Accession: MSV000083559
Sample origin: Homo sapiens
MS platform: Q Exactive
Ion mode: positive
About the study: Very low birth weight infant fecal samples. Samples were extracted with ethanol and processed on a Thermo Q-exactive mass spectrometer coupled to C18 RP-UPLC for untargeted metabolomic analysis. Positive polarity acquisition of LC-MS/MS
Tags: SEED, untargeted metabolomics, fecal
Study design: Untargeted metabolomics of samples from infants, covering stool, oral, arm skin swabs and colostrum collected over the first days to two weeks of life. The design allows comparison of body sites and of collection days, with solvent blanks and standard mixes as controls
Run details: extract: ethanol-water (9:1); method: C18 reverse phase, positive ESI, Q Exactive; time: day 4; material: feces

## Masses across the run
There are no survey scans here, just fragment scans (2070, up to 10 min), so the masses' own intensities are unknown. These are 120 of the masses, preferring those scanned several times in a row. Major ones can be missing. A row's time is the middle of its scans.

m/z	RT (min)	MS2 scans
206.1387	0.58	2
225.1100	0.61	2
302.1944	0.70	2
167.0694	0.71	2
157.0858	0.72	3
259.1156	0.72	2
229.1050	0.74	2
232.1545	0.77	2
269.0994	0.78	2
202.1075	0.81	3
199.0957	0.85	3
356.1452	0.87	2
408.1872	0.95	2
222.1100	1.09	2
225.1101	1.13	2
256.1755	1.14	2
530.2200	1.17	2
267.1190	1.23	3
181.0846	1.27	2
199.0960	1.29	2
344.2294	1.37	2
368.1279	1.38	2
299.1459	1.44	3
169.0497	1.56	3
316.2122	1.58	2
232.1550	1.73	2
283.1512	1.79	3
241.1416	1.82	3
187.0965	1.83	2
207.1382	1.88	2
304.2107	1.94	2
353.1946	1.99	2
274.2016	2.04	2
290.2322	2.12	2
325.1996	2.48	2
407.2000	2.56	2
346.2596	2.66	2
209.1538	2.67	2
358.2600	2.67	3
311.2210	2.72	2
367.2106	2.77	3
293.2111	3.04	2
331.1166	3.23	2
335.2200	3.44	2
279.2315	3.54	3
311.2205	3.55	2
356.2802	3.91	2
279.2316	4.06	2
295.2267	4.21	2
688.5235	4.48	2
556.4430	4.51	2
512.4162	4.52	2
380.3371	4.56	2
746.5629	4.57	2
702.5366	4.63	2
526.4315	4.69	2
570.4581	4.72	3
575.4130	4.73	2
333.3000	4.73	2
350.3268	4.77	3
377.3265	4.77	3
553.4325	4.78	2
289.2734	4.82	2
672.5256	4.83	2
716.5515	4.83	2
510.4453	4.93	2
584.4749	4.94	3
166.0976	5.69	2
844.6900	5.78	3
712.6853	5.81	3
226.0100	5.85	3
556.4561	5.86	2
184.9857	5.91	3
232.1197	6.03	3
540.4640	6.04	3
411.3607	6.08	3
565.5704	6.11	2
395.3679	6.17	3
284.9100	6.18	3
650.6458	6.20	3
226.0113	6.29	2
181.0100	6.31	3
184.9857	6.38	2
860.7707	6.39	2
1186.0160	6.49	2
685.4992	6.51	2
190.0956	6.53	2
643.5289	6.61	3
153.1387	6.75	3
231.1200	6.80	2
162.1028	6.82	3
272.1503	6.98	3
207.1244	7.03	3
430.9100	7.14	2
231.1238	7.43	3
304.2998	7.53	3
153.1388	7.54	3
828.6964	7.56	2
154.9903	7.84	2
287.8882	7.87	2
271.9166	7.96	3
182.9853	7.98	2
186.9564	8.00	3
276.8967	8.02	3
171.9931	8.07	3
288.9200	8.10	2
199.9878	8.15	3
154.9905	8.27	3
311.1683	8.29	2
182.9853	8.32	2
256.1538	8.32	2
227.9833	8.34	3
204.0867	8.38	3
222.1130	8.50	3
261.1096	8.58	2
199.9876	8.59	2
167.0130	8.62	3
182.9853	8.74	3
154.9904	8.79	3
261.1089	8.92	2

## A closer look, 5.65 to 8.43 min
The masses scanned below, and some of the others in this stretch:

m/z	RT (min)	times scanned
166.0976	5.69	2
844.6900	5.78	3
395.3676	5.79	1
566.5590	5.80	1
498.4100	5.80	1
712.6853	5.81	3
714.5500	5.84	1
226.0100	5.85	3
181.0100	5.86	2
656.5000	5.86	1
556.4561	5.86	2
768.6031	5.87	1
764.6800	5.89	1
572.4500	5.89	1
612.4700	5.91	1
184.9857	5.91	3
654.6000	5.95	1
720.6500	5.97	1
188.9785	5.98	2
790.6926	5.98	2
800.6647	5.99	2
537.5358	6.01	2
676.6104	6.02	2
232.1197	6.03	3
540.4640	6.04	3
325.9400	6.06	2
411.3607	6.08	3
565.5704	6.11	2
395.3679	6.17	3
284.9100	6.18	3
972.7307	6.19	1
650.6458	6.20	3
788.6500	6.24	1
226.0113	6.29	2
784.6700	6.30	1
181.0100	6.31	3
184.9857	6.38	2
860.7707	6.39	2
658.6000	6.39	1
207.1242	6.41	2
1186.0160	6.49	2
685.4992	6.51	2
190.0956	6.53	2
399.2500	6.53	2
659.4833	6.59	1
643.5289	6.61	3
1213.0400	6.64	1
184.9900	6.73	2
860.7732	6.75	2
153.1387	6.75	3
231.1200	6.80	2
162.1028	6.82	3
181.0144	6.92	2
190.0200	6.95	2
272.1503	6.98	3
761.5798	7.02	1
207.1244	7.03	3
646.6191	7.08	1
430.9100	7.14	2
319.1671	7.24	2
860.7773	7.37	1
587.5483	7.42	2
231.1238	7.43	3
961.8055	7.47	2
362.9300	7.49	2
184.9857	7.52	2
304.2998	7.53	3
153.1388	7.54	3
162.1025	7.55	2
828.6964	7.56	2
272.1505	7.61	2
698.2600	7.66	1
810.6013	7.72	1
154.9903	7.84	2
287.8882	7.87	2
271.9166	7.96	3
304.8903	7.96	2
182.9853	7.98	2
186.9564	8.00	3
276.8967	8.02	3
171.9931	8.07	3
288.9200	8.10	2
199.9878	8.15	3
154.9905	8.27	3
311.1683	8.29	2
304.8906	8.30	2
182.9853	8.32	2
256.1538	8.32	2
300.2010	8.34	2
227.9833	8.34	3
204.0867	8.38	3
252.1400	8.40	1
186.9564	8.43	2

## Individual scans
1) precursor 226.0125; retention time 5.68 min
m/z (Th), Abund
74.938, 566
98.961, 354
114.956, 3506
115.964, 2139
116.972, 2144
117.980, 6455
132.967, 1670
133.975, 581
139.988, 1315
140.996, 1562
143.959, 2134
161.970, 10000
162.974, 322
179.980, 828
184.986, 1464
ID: Likely inorganic or metal-containing ion. Confidence 0.80.

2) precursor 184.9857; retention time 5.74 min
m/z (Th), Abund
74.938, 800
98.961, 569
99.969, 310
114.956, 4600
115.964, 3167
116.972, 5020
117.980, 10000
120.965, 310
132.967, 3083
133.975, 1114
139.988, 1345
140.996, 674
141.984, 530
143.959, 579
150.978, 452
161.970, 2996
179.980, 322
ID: Likely inorganic or metal-containing ion. Confidence 0.80.

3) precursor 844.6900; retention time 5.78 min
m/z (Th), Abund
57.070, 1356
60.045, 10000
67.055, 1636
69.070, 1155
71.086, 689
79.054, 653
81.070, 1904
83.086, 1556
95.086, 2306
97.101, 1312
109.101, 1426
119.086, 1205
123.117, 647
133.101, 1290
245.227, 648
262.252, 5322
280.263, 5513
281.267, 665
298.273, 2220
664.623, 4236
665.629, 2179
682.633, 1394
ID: Tentatively the lipid HexCer 42:1;O4 (C48H93NO10, [M+H]+). Confidence 0.62.
Peak formulas, by exact mass:
57.070 = C4H9+
60.045 = C2H6NO+
67.055 = C5H7+
69.070 = C5H9+
71.086 = C5H11+
79.054 = C6H7+
81.070 = C6H9+
83.086 = C6H11+
95.086 = C7H11+
97.101 = C7H13+
109.101 = C8H13+
119.086 = C9H11+
123.117 = C9H15+
133.101 = C10H13+
245.227 = C18H29+
262.252 = C18H32N+
280.263 = C18H34NO+
298.273 = C18H36NO2+
664.623 = C42H82NO4+
682.633 = C42H84NO5+

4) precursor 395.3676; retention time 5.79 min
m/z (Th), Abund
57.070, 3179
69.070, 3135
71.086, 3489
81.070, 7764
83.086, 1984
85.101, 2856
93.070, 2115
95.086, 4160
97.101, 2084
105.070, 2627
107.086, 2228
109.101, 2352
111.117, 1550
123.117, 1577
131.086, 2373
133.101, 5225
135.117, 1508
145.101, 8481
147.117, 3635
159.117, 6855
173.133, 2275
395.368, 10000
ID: Ion C29H47+, likely [M+H-2H2O]+ of C29H50O2; structure open. Confidence 0.86. Class: Steroids and steroid derivatives.
Peak formulas, by exact mass:
57.070 = C4H9+
69.070 = C5H9+
71.086 = C5H11+
81.070 = C6H9+
83.086 = C6H11+
85.101 = C6H13+
93.070 = C7H9+
95.086 = C7H11+
97.101 = C7H13+
105.070 = C8H9+
107.086 = C8H11+
109.101 = C8H13+
111.117 = C8H15+
123.117 = C9H15+
131.086 = C10H11+
133.101 = C10H13+
135.117 = C10H15+
145.101 = C11H13+
147.117 = C11H15+
159.117 = C12H15+
173.133 = C13H17+
395.368 = C29H47+ (precursor)

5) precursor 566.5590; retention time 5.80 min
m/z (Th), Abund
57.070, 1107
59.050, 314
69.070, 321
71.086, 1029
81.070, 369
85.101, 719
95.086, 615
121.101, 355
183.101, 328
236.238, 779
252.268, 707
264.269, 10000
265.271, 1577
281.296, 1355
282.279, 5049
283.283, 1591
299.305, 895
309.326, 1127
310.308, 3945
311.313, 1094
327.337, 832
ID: Fragments with one fitting formula: 95.086 C7H11+, 85.101 C6H13+, 71.086 C5H11+, 57.070 C4H9+.

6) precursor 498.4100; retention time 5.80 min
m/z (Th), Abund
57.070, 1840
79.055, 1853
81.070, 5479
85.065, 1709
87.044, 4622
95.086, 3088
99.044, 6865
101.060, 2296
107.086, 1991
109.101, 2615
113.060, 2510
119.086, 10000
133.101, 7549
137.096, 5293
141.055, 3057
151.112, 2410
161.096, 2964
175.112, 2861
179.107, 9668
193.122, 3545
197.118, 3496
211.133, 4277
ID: Fragments with one fitting formula: 133.101 C10H13+, 119.086 C9H11+, 109.101 C8H13+, 107.086 C8H11+, 95.086 C7H11+, 87.044 C4H7O2+, 81.070 C6H9+, 79.055 C6H7+, 57.070 C4H9+.

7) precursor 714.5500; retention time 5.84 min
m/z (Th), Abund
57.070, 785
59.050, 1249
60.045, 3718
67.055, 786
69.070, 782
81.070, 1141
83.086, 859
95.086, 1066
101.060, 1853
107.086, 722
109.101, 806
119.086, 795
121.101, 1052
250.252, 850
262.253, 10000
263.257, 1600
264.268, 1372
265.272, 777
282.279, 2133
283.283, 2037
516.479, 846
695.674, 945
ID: Tentatively the lipid HexCer 34:2;O3 (C40H75NO9, [M+H]+). Confidence 0.61.
Peak formulas, by exact mass:
57.070 = C4H9+
59.050 = C3H7O+
60.045 = C2H6NO+
67.055 = C5H7+
69.070 = C5H9+
81.070 = C6H9+
83.086 = C6H11+
95.086 = C7H11+
101.060 = C5H9O2+
107.086 = C8H11+
109.101 = C8H13+
119.086 = C9H11+
121.101 = C9H13+
250.252 = C17H32N+
262.253 = C18H32N+
264.268 = C18H34N+
282.279 = C18H36NO+
516.479 = C34H62NO2+

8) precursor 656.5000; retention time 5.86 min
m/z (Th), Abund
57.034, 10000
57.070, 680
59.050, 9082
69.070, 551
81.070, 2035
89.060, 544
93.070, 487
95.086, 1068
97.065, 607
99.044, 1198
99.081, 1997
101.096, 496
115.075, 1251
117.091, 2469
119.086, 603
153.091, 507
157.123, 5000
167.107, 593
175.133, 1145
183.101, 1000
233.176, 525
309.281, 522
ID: Ranked ion formulas (unconfirmed): C37H71NO6P+ 0.31. Fragments with one fitting formula: 119.086 C9H11+, 95.086 C7H11+, 89.060 C4H9O2+, 81.070 C6H9+, 69.070 C5H9+, 59.050 C3H7O+, 57.070 C4H9+, 57.034 C3H5O+.

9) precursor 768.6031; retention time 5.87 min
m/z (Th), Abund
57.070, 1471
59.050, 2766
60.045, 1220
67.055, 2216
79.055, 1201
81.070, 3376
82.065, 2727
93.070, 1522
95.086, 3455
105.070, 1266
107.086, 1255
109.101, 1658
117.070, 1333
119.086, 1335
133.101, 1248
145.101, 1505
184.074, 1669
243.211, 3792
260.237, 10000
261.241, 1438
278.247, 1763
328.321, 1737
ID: Tentatively the lipid HexCer 38:3;O3 (C44H81NO9, [M+H]+). Confidence 0.86.
Peak formulas, by exact mass:
57.070 = C4H9+
59.050 = C3H7O+
60.045 = C2H6NO+
67.055 = C5H7+
79.055 = C6H7+
81.070 = C6H9+
82.065 = C5H8N+
93.070 = C7H9+
95.086 = C7H11+
105.070 = C8H9+
107.086 = C8H11+
109.101 = C8H13+
117.070 = C9H9+
119.086 = C9H11+
133.101 = C10H13+
145.101 = C11H13+
243.211 = C18H27+
260.237 = C18H30N+
278.247 = C18H32NO+
328.321 = C20H42NO2+

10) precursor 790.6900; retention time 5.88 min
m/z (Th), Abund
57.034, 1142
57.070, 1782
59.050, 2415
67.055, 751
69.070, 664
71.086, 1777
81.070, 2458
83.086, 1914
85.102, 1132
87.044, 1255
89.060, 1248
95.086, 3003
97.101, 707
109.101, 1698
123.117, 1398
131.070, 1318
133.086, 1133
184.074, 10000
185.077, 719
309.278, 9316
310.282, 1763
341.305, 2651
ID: Fragments with one fitting formula: 123.117 C9H15+, 109.101 C8H13+, 97.101 C7H13+, 95.086 C7H11+, 89.060 C4H9O2+, 87.044 C4H7O2+, 85.102 C6H13+, 83.086 C6H11+, 81.070 C6H9+, 71.086 C5H11+, 69.070 C5H9+, 67.055 C5H7+, 59.050 C3H7O+, 57.070 C4H9+, 57.034 C3H5O+.

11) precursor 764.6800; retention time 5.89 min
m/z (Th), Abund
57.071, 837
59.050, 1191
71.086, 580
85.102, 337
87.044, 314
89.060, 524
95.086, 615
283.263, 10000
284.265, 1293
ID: Fragments with one fitting formula: 95.086 C7H11+, 89.060 C4H9O2+, 71.086 C5H11+, 59.050 C3H7O+, 57.071 C4H9+.

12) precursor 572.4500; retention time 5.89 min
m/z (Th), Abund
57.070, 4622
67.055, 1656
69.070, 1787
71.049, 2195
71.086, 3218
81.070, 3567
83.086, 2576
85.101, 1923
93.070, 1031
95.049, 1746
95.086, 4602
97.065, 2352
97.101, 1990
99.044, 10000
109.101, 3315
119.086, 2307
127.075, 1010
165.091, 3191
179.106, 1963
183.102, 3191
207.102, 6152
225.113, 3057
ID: Ion formula probably C32H62NO7+. Confidence 0.78.
Peak formulas, by exact mass:
57.070 = C4H9+
67.055 = C5H7+
69.070 = C5H9+
71.049 = C4H7O+
71.086 = C5H11+
81.070 = C6H9+
83.086 = C6H11+
85.101 = C6H13+
93.070 = C7H9+
95.049 = C6H7O+
95.086 = C7H11+
97.065 = C6H9O+
97.101 = C7H13+
99.044 = C5H7O2+
109.101 = C8H13+
119.086 = C9H11+
127.075 = C7H11O2+
165.091 = C10H13O2+
179.106 = C11H15O2+
183.102 = C10H15O3+
207.102 = C12H15O3+
225.113 = C12H17O4+

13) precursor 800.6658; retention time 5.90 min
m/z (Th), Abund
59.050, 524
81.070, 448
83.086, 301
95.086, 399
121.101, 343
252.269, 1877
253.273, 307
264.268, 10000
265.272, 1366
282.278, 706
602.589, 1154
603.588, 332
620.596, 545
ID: Ion formula probably C46H90NO9+. Confidence 0.81.
Peak formulas, by exact mass:
59.050 = C3H7O+
81.070 = C6H9+
252.269 = C17H34N+
264.268 = C18H34N+
282.278 = C18H36NO+
602.589 = C40H76NO2+
620.596 = C40H78NO3+

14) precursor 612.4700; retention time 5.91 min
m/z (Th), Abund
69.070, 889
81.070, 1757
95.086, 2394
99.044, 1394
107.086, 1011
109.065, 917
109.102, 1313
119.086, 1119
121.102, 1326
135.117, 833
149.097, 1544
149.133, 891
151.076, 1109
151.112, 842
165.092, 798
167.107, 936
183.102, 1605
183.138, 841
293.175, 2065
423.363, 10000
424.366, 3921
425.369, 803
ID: Fragments with one fitting formula: 149.133 C11H17+, 149.097 C10H13O+, 135.117 C10H15+, 121.102 C9H13+, 119.086 C9H11+, 109.102 C8H13+, 107.086 C8H11+, 95.086 C7H11+, 81.070 C6H9+, 69.070 C5H9+.

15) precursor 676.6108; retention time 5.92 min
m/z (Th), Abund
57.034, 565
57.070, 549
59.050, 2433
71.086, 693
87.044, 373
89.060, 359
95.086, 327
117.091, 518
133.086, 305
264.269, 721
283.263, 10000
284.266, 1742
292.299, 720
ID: Ranked ion formulas (unconfirmed): C39H82NO7+ 0.28. Fragments with one fitting formula: 71.086 C5H11+, 59.050 C3H7O+, 57.070 C4H9+, 57.034 C3H5O+.

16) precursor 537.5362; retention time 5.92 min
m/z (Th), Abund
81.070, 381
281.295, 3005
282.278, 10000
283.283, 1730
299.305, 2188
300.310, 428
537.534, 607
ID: Likely N-[2-(hexadecanoylamino)ethyl]hexadecanamide, CCCCCCCCCCCCCCCC(=O)NCCNC(=O)CCCCCCCCCCCCCCC or a close isomer (C34H68N2O2, [M+H]+). Confidence 0.71. Class: Fatty Acyls.
Peak formulas, by exact mass:
281.295 = C18H37N2+
282.278 = C18H36NO+
299.305 = C18H39N2O+
537.534 = C34H69N2O2+ (precursor)

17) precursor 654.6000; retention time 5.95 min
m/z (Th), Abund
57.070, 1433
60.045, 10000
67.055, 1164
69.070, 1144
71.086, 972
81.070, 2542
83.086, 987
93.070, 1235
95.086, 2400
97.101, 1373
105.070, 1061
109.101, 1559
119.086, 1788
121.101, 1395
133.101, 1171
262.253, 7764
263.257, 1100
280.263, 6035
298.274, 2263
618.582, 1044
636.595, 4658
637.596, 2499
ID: Ion C40H80NO5+, likely [M+H]+ of C40H79NO5; structure open. Confidence 0.99. Class: Sphingolipids.
Peak formulas, by exact mass:
57.070 = C4H9+
60.045 = C2H6NO+
67.055 = C5H7+
69.070 = C5H9+
71.086 = C5H11+
81.070 = C6H9+
83.086 = C6H11+
93.070 = C7H9+
95.086 = C7H11+
97.101 = C7H13+
105.070 = C8H9+
109.101 = C8H13+
119.086 = C9H11+
121.101 = C9H13+
133.101 = C10H13+
262.253 = C18H32N+
280.263 = C18H34NO+
298.274 = C18H36NO2+
618.582 = C40H76NO3+
636.595 = C40H78NO4+

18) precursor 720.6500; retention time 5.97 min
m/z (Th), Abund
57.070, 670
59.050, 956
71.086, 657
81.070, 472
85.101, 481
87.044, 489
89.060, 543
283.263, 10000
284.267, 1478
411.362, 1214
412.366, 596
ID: Ion formula probably C45H86NO5+. Confidence 0.51.
Peak formulas, by exact mass:
57.070 = C4H9+
59.050 = C3H7O+
71.086 = C5H11+
81.070 = C6H9+
85.101 = C6H13+
87.044 = C4H7O2+
283.263 = C18H35O2+

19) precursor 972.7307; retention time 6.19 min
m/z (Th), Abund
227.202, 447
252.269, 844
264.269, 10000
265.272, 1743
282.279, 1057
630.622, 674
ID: Ion C54H102NO13+, likely [M+H]+ of C54H101NO13; structure open. Confidence 0.97. Class: Sphingolipids.
Peak formulas, by exact mass:
227.202 = C14H27O2+
252.269 = C17H34N+
264.269 = C18H34N+
282.279 = C18H36NO+
630.622 = C42H80NO2+

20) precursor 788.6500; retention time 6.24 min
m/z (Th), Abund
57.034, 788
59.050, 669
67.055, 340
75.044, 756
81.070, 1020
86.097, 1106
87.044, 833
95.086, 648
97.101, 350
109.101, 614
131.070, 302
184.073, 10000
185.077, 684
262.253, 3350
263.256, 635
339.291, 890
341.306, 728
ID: Level 3: PC O-37:1 | C45H90NO7P | [M+H]+.
Peak formulas, by exact mass:
57.034 = C3H5O+
59.050 = C3H7O+
75.044 = C3H7O2+
81.070 = C6H9+
86.097 = C5H12N+
87.044 = C4H7O2+
95.086 = C7H11+
109.101 = C8H13+
184.073 = C5H15NO4P+
262.253 = C18H32N+
339.291 = C21H39O3+
341.306 = C21H41O3+

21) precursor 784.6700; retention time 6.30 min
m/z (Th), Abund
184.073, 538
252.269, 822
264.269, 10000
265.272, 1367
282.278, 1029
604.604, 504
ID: [M+H]+ of HexCer 18:1;O2/22:0, C46H89NO8 (rule-based lipid annotation). Double-bond positions are not determined.
Peak formulas, by exact mass:
252.269 = C17H34N+
264.269 = C18H34N+
282.278 = C18H36NO+
604.604 = C40H78NO2+

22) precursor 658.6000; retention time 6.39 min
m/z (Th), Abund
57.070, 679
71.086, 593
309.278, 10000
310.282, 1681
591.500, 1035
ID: Ranked ion formulas (unconfirmed): C39H80NO6+ 0.50. If right, neutral C39H76O6, [M+NH4]+. Assuming C39H80NO6+: fragments: 309.278 C20H37O2+, 71.086 C5H11+, 57.070 C4H9+.

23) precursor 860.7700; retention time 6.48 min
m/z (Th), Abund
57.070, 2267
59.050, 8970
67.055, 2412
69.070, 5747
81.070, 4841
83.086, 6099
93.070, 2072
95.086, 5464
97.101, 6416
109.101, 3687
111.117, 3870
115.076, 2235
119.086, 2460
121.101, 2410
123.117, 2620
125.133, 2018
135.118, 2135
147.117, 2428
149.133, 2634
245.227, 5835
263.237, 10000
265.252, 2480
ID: Ion formula probably C54H102NO6+.
Peak formulas, by exact mass:
57.070 = C4H9+
59.050 = C3H7O+
67.055 = C5H7+
69.070 = C5H9+
81.070 = C6H9+
83.086 = C6H11+
93.070 = C7H9+
95.086 = C7H11+
97.101 = C7H13+
109.101 = C8H13+
111.117 = C8H15+
115.076 = C6H11O2+
119.086 = C9H11+
121.101 = C9H13+
123.117 = C9H15+
125.133 = C9H17+
135.118 = C10H15+
147.117 = C11H15+
149.133 = C11H17+
245.227 = C18H29+
263.237 = C18H31O+
265.252 = C18H33O+

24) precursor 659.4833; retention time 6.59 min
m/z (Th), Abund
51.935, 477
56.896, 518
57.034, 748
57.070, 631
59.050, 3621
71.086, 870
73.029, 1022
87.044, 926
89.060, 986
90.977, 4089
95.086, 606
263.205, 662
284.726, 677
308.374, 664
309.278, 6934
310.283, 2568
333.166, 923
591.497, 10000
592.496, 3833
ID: Fragments with one fitting formula: 95.086 C7H11+, 89.060 C4H9O2+, 87.044 C4H7O2+, 73.029 C3H5O2+, 71.086 C5H11+, 59.050 C3H7O+, 57.070 C4H9+, 57.034 C3H5O+.

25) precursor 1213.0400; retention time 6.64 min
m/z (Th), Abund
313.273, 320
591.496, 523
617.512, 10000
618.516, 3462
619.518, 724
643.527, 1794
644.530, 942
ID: Ion formula probably C74H140NaO10+. The selected precursor is its M+1 isotope peak.

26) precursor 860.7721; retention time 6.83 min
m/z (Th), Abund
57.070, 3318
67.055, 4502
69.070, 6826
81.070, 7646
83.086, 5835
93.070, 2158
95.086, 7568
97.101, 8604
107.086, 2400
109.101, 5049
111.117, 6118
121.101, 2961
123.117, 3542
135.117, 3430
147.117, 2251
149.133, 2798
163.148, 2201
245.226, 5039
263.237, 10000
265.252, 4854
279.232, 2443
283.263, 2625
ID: Ion formula probably C54H102NO6+.
Peak formulas, by exact mass:
57.070 = C4H9+
67.055 = C5H7+
69.070 = C5H9+
81.070 = C6H9+
83.086 = C6H11+
93.070 = C7H9+
95.086 = C7H11+
97.101 = C7H13+
107.086 = C8H11+
109.101 = C8H13+
111.117 = C8H15+
121.101 = C9H13+
123.117 = C9H15+
135.117 = C10H15+
147.117 = C11H15+
149.133 = C11H17+
163.148 = C12H19+
245.226 = C18H29+
263.237 = C18H31O+
265.252 = C18H33O+
279.232 = C18H31O2+
283.263 = C18H35O2+

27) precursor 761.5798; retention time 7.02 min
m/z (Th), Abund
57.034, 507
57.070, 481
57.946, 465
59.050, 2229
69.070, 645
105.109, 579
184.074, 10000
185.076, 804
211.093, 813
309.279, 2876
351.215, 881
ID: The ion is C41H82N2O8P+. Confidence 0.97. Class: Glycerophospholipids.
Peak formulas, by exact mass:
57.034 = C3H5O+
57.070 = C4H9+
59.050 = C3H7O+
69.070 = C5H9+
184.074 = C5H15NO4P+
309.279 = C20H37O2+

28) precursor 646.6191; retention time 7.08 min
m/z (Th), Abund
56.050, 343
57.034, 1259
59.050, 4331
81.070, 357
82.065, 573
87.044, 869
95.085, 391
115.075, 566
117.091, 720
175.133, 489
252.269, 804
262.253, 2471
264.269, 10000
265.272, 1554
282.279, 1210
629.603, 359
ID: Ion C42H80NO3+, likely [M+H]+ of C42H79NO3; structure open. Confidence 0.92. Class: Sphingolipids.
Peak formulas, by exact mass:
57.034 = C3H5O+
59.050 = C3H7O+
82.065 = C5H8N+
87.044 = C4H7O2+
115.075 = C6H11O2+
117.091 = C6H13O2+
175.133 = C9H19O3+
252.269 = C17H34N+
262.253 = C18H32N+
264.269 = C18H34N+
282.279 = C18H36NO+

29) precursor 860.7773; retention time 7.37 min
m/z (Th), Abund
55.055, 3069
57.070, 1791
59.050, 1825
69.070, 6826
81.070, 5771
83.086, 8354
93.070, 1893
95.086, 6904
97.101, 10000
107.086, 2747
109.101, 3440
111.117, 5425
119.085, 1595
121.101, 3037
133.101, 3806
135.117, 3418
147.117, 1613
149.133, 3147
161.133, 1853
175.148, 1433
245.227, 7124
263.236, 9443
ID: Ion formula probably C54H102NO6+.
Peak formulas, by exact mass:
55.055 = C4H7+
57.070 = C4H9+
59.050 = C3H7O+
69.070 = C5H9+
81.070 = C6H9+
83.086 = C6H11+
93.070 = C7H9+
95.086 = C7H11+
97.101 = C7H13+
107.086 = C8H11+
109.101 = C8H13+
111.117 = C8H15+
119.085 = C9H11+
121.101 = C9H13+
133.101 = C10H13+
135.117 = C10H15+
147.117 = C11H15+
149.133 = C11H17+
161.133 = C12H17+
175.148 = C13H19+
245.227 = C18H29+
263.236 = C18H31O+

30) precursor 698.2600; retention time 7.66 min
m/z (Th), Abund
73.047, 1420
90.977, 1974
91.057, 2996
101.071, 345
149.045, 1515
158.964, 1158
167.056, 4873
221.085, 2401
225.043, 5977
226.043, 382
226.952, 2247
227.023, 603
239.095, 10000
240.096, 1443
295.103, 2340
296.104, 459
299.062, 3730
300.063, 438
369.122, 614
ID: Likely siloxane background ion. Confidence 0.95.

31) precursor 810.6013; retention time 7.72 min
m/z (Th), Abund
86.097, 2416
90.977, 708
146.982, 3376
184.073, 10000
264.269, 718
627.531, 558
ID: Ion C46H85NO8P+, likely [M+H]+ of C46H84NO8P; structure open. Confidence 0.89. Class: Glycerophospholipids.
Peak formulas, by exact mass:
86.097 = C5H12N+
184.073 = C5H15NO4P+
264.269 = C18H34N+

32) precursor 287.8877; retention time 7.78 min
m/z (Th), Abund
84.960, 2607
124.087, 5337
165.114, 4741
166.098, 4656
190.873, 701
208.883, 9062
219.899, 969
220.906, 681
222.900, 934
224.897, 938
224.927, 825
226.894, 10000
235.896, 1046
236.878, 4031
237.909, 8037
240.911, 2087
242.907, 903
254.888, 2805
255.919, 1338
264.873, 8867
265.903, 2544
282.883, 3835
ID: Likely inorganic or metal-containing ion. Confidence 0.80.

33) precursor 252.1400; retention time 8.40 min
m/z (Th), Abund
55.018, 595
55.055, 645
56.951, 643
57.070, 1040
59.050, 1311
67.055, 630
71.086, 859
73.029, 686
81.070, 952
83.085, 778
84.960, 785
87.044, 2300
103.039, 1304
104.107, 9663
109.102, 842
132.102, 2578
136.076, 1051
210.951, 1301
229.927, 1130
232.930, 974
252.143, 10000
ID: Ranked ion formulas (unconfirmed): C17H18NO+ 0.18. Fragments with one fitting formula: 103.039 C4H7O3+, 83.085 C6H11+, 81.070 C6H9+, 71.086 C5H11+, 67.055 C5H7+, 59.050 C3H7O+, 57.070 C4H9+, 55.055 C4H7+, 55.018 C3H3O+.

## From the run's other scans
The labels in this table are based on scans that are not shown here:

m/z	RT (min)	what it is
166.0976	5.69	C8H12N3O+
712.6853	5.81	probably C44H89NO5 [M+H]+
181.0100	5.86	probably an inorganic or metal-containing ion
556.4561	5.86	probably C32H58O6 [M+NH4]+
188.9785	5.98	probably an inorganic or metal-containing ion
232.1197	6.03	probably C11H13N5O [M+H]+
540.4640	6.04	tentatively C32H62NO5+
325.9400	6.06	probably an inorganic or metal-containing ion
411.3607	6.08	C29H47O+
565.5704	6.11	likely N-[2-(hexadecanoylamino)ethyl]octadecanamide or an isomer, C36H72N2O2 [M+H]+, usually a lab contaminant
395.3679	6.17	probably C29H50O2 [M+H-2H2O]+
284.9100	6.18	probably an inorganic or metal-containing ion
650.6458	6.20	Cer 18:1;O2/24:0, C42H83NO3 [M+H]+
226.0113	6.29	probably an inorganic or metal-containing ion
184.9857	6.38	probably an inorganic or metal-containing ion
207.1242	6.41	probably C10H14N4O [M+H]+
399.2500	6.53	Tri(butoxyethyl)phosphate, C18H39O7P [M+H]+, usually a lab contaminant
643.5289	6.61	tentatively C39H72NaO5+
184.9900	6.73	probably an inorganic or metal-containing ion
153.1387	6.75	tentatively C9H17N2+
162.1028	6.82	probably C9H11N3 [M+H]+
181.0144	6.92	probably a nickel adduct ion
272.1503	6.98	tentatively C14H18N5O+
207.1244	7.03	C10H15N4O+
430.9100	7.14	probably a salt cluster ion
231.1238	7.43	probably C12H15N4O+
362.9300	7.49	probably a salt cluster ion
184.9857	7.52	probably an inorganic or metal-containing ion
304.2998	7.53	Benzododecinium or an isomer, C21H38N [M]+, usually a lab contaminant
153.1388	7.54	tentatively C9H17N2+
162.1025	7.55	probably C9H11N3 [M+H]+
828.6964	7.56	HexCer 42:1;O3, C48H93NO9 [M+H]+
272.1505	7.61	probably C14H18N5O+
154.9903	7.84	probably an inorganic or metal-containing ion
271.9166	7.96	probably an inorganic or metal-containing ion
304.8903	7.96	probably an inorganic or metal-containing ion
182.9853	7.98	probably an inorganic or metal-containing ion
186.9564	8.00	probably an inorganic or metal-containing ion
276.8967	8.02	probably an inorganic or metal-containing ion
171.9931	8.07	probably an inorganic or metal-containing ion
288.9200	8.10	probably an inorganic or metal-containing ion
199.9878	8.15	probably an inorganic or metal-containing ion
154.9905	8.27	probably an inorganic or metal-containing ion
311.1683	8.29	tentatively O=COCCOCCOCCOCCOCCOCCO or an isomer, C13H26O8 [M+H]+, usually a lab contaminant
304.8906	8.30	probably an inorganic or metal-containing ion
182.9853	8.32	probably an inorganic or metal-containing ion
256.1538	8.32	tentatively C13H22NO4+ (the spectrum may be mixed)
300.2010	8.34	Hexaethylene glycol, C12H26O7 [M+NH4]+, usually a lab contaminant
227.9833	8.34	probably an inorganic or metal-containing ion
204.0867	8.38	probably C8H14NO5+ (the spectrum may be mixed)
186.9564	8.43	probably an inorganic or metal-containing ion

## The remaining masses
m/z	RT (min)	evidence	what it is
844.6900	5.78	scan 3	tentatively HexCer 42:1;O4, C48H93NO10 [M+H]+
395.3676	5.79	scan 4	probably C29H50O2 [M+H-2H2O]+
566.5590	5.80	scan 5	not assigned
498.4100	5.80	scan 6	not assigned
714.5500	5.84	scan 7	tentatively HexCer 34:2;O3, C40H75NO9 [M+H]+
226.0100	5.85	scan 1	probably an inorganic or metal-containing ion
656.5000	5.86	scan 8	not assigned
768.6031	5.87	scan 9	tentatively HexCer 38:3;O3, C44H81NO9 [M+H]+
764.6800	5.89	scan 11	not assigned
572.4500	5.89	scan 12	tentatively C32H62NO7+
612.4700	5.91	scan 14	not assigned
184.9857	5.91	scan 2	probably an inorganic or metal-containing ion
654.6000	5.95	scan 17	probably C40H79NO5 [M+H]+
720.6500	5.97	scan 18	tentatively C45H86NO5+
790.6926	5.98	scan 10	not assigned
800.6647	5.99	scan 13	tentatively C46H90NO9+
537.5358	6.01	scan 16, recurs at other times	likely N-[2-(hexadecanoylamino)ethyl]hexadecanamide or an isomer, C34H68N2O2 [M+H]+, usually a lab contaminant (perhaps background, or a peak's tail)
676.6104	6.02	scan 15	not assigned
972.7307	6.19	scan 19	probably C54H101NO13 [M+H]+
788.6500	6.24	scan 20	PC O-37:1, C45H90NO7P [M+H]+
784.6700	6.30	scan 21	HexCer 18:1;O2/22:0, C46H89NO8 [M+H]+
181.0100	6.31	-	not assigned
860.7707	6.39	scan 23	tentatively C54H102NO6+
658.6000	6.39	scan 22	not assigned
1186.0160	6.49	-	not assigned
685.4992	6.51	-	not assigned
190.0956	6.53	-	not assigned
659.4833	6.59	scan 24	not assigned
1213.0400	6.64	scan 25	perhaps an isotope peak of C74H140NaO10+
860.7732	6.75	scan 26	tentatively C54H102NO6+
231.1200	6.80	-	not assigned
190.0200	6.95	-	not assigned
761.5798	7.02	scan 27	C41H82N2O8P+
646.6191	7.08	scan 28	probably C42H79NO3 [M+H]+
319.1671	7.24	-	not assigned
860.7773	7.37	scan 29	tentatively C54H102NO6+
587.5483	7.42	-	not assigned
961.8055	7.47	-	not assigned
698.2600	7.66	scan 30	probably a siloxane background ion
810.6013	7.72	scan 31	probably C46H84NO8P [M+H]+
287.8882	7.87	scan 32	probably an inorganic or metal-containing ion
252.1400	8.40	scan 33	not assigned